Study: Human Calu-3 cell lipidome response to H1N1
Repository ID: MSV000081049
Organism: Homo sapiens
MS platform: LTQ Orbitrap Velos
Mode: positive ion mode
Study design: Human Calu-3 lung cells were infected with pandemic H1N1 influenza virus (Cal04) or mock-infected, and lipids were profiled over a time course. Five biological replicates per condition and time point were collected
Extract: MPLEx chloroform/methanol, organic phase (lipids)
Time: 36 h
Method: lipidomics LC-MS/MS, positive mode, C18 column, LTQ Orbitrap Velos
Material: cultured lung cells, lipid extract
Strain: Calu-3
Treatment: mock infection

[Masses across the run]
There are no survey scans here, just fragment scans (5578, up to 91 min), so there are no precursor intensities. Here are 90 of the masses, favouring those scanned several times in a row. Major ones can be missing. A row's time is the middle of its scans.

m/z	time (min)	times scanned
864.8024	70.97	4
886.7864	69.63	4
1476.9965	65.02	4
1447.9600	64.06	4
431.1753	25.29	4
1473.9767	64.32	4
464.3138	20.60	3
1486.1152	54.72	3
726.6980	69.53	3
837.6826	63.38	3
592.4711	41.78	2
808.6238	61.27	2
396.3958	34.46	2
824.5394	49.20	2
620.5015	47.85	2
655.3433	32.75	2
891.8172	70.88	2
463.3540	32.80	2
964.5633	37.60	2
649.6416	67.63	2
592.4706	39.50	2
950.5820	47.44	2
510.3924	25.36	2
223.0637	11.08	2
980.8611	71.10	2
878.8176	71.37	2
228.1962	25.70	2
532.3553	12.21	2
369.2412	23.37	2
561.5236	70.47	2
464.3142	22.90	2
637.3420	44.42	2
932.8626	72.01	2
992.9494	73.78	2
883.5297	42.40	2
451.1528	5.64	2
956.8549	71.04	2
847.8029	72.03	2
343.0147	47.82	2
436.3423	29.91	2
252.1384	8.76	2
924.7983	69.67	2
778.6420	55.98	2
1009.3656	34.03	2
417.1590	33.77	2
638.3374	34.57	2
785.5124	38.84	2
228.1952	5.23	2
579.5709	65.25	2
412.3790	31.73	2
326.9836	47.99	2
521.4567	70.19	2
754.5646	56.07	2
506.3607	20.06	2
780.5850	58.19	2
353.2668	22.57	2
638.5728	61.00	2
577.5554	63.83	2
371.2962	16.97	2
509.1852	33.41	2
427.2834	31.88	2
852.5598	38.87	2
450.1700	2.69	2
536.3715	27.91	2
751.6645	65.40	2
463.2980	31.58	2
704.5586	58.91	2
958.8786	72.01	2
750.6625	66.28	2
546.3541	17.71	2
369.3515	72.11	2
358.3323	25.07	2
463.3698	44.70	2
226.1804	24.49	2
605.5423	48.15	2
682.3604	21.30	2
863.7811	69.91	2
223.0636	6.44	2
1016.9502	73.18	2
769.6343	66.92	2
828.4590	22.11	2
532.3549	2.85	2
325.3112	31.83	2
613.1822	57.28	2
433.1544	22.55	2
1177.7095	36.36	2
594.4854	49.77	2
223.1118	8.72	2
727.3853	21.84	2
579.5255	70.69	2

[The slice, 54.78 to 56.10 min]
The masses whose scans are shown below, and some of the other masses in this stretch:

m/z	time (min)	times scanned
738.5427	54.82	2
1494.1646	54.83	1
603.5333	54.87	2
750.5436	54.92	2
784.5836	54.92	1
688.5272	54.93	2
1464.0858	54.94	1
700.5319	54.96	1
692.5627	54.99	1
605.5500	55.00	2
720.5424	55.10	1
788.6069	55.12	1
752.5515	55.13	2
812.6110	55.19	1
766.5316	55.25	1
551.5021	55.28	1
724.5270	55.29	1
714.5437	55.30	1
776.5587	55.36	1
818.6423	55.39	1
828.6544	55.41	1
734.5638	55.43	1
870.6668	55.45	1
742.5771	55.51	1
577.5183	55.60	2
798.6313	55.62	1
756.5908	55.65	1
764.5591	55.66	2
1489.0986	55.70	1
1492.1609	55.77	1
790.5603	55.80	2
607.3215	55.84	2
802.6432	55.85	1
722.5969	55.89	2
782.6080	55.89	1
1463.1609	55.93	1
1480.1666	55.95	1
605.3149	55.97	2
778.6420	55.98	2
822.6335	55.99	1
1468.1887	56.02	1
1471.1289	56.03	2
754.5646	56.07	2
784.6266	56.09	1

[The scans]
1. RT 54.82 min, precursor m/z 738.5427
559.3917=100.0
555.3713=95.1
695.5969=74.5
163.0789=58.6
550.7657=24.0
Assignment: Ion formula C42H77NO7P+; adduct and structure open. A better scan would help confirm this.

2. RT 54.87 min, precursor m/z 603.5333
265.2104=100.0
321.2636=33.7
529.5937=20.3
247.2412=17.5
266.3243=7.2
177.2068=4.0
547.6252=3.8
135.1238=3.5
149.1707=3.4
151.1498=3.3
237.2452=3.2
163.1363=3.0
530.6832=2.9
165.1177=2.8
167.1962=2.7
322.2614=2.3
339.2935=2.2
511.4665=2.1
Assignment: Tentative composition C39H71O4+. A better scan would help confirm this.

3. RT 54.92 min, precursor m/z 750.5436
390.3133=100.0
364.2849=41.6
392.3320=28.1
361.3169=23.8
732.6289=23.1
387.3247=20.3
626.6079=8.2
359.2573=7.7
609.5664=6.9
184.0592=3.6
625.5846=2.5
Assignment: Ion formula C43H77NO7P+; adduct and structure open. Class: Glycerophospholipids. A better scan would help confirm this.
Peaks:
392.3320 C28H42N+
390.3133 C21H45NO3P+
387.3247 C26H43O2+
364.2849 C22H38NO3+
359.2573 C23H35O3+

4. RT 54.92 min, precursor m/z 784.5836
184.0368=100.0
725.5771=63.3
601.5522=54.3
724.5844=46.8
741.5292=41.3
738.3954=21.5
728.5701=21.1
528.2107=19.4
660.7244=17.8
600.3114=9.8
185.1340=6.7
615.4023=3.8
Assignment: Tentative composition C44H83NO8P+. A better scan would help confirm this.

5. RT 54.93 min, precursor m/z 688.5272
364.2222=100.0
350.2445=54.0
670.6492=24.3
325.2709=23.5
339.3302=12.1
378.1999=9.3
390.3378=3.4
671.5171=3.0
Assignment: Ion formula C38H75NO7P+; adduct and structure open. A better scan would help confirm this.

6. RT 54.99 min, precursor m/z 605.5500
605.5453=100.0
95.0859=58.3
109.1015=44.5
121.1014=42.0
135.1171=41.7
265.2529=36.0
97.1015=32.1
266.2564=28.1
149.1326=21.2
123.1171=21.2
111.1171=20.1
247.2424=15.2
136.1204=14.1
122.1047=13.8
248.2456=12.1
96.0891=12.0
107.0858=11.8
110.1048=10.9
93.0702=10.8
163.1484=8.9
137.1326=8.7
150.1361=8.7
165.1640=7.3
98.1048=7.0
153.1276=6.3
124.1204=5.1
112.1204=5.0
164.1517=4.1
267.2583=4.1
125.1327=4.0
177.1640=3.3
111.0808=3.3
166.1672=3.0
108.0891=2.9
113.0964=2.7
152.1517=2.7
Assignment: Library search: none. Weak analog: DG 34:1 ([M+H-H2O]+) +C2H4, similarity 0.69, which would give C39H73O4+. Candidate ion formulas, none certain: C39H73O4+, score 0.60. If C39H73O4+: assigned ions: 265.2529 C18H33O+, 247.2424 C18H31+, 177.1640 C13H21+, 165.1640 C12H21+, 163.1484 C12H19+, 153.1276 C10H17O+, 149.1326 C11H17+, 137.1326 C10H17+, 135.1171 C10H15+, 125.1327 C9H17+, 123.1171 C9H15+, 121.1014 C9H13+, 113.0964 C7H13O+, 111.1171 C8H15+, 111.0808 C7H11O+, 109.1015 C8H13+, 107.0858 C8H11+, 97.1015 C7H13+, 95.0859 C7H11+, 93.0702 C7H9+.

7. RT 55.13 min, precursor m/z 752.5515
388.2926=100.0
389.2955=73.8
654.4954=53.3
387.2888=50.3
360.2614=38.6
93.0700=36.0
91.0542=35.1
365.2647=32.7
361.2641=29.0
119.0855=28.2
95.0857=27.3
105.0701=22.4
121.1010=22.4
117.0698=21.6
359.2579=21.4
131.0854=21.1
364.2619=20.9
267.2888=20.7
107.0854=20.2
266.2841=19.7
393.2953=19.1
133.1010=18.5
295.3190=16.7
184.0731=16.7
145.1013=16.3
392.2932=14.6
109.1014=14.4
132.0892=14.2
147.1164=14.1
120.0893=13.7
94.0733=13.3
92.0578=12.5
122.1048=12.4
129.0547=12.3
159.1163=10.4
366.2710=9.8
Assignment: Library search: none. Formula: undetermined. Fragments with one fitting formula: 159.1163 C12H15+, 147.1164 C11H15+, 145.1013 C11H13+, 133.1010 C10H13+, 131.0854 C10H11+, 129.0547 C6H9O3+, 121.1010 C9H13+, 119.0855 C9H11+, 117.0698 C9H9+, 109.1014 C8H13+, 107.0854 C8H11+, 105.0701 C8H9+, 95.0857 C7H11+, 93.0700 C7H9+, 91.0542 C7H7+. Possible markers: 91.0542 (benzyl or tropylium).

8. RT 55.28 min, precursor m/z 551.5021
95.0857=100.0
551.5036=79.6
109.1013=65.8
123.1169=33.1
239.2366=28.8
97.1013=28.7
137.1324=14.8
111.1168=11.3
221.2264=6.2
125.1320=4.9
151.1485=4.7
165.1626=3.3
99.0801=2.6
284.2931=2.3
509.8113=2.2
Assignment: Ion formula C35H67O4+; adduct and structure open. Class: Glycerolipids.
Peaks:
551.5036 precursor
239.2366 C16H31O+
221.2264 C16H29+
151.1485 C11H19+
137.1324 C10H17+
125.1320 C9H17+
123.1169 C9H15+
111.1168 C8H15+
109.1013 C8H13+
97.1013 C7H13+
95.0857 C7H11+

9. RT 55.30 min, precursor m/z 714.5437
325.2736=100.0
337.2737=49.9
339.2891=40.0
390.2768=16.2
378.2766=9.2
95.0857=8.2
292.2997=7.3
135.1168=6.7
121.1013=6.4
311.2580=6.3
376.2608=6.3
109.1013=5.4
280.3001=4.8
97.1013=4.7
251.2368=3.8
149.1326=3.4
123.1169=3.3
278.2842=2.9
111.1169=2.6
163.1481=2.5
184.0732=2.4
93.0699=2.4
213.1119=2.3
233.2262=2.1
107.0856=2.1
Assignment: Likely formula C40H76NO7P ([M+H]+, ion C40H77NO7P+). Class: Glycerophospholipids.
Peaks:
390.2768 C20H41NO4P+
378.2766 C19H41NO4P+
376.2608 C19H39NO4P+
339.2891 C21H39O3+
337.2737 C21H37O3+
325.2736 C20H37O3+
311.2580 C19H35O3+
292.2997 C20H38N+
280.3001 C19H38N+
135.1168 C10H15+
121.1013 C9H13+
109.1013 C8H13+
97.1013 C7H13+
95.0857 C7H11+

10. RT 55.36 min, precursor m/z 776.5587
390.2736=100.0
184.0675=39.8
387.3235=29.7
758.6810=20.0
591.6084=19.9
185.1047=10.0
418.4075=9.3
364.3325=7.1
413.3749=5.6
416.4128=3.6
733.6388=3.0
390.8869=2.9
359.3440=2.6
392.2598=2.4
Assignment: Tentative composition C45H79NO7P+.

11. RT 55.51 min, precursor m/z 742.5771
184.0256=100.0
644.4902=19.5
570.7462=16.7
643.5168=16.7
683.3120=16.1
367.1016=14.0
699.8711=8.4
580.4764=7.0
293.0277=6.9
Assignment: Tentative composition C42H81NO7P+. A better scan would help confirm this.

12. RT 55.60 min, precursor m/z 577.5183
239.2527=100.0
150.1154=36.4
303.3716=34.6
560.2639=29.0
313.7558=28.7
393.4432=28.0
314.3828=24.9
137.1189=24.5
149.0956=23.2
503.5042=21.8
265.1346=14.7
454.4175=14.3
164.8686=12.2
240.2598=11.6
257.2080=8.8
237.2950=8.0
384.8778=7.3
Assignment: Ion formula C37H69O4+; adduct and structure open. A better scan would help confirm this.

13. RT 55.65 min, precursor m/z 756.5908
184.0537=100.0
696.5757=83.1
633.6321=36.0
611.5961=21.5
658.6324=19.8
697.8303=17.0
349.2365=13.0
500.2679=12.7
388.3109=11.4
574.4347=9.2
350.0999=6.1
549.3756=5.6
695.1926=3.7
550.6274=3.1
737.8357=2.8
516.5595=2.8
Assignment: Tentative composition C43H83NO7P+. A better scan would help confirm this.

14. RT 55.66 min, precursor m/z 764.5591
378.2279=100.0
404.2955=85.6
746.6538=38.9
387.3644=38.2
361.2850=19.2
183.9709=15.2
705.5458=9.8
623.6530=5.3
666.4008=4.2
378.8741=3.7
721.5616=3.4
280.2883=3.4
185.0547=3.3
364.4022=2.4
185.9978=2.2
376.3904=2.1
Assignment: Tentative composition C44H79NO7P+.

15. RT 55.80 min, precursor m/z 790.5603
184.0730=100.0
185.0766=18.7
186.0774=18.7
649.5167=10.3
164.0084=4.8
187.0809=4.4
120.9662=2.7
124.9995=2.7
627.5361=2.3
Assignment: Tentatively the lipid PS 36:1 (C42H80NO10P, [M+H]+). This spectrum alone may not be enough to confirm it.
Peaks:
649.5167 C36H74O7P+
184.0730 C5H15NO4P+

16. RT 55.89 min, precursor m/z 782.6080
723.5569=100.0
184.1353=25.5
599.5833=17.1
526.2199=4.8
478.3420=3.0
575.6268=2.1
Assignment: Tentatively the lipid PE 40:2 (C45H86NO8P, [M+H-H2O]+). A better scan would help confirm this.
Peaks:
723.5569 C42H78NO6P+•

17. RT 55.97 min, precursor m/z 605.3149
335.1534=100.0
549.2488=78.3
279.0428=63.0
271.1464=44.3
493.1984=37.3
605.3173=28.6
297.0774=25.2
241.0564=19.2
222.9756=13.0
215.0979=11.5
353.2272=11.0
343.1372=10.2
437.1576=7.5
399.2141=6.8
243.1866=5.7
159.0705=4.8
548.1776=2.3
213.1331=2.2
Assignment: Ion formula C33H51O6P2+; adduct and structure open. A better scan would help confirm this.

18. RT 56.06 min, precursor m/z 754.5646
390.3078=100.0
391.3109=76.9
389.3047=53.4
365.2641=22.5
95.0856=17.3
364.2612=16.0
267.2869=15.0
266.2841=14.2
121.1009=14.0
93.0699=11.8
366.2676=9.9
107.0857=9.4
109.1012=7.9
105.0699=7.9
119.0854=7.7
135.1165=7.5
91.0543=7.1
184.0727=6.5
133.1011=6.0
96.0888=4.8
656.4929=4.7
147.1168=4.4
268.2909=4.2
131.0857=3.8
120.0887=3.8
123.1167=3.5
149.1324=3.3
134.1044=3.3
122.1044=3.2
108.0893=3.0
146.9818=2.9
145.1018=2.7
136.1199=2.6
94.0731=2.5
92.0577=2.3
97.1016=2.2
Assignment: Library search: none. Formula: undetermined. Fragments with one fitting formula: 135.1165 C10H15+, 133.1011 C10H13+, 121.1009 C9H13+, 119.0854 C9H11+, 109.1012 C8H13+, 107.0857 C8H11+, 105.0699 C8H9+, 95.0856 C7H11+, 93.0699 C7H9+, 91.0543 C7H7+.

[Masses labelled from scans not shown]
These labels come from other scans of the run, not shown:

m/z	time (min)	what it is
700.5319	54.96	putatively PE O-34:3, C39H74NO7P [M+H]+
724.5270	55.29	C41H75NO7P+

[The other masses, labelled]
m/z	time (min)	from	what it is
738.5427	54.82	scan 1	probably C42H77NO7P+
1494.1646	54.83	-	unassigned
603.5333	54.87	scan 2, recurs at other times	tentatively C39H71O4+ (perhaps background, or a peak's tail)
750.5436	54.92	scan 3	probably C43H77NO7P+
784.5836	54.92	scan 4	tentatively C44H83NO8P+
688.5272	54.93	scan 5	probably C38H75NO7P+
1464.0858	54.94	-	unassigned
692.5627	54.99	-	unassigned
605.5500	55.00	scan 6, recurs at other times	unassigned (perhaps background, or a peak's tail)
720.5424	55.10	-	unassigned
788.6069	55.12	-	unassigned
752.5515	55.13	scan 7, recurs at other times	unassigned (perhaps background, or a peak's tail)
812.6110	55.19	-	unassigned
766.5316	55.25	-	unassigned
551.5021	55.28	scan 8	C35H67O4+
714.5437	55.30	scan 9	probably C40H76NO7P [M+H]+
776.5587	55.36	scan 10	tentatively C45H79NO7P+
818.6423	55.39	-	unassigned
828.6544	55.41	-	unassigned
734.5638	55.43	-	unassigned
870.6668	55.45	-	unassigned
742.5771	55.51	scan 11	tentatively C42H81NO7P+
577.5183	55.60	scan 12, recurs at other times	probably C37H69O4+ (perhaps background, or a peak's tail)
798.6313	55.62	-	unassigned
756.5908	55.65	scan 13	tentatively C43H83NO7P+
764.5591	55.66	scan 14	tentatively C44H79NO7P+
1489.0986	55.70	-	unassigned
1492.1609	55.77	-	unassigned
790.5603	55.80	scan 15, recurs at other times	tentatively PS 36:1, C42H80NO10P [M+H]+ (perhaps background, or a peak's tail)
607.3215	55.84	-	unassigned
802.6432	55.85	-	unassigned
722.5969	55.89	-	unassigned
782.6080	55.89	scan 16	tentatively PE 40:2, C45H86NO8P [M+H-H2O]+
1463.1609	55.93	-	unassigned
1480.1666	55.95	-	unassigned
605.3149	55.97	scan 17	probably C33H51O6P2+
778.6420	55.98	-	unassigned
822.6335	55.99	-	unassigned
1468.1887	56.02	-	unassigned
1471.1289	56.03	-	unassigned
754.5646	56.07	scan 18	unassigned
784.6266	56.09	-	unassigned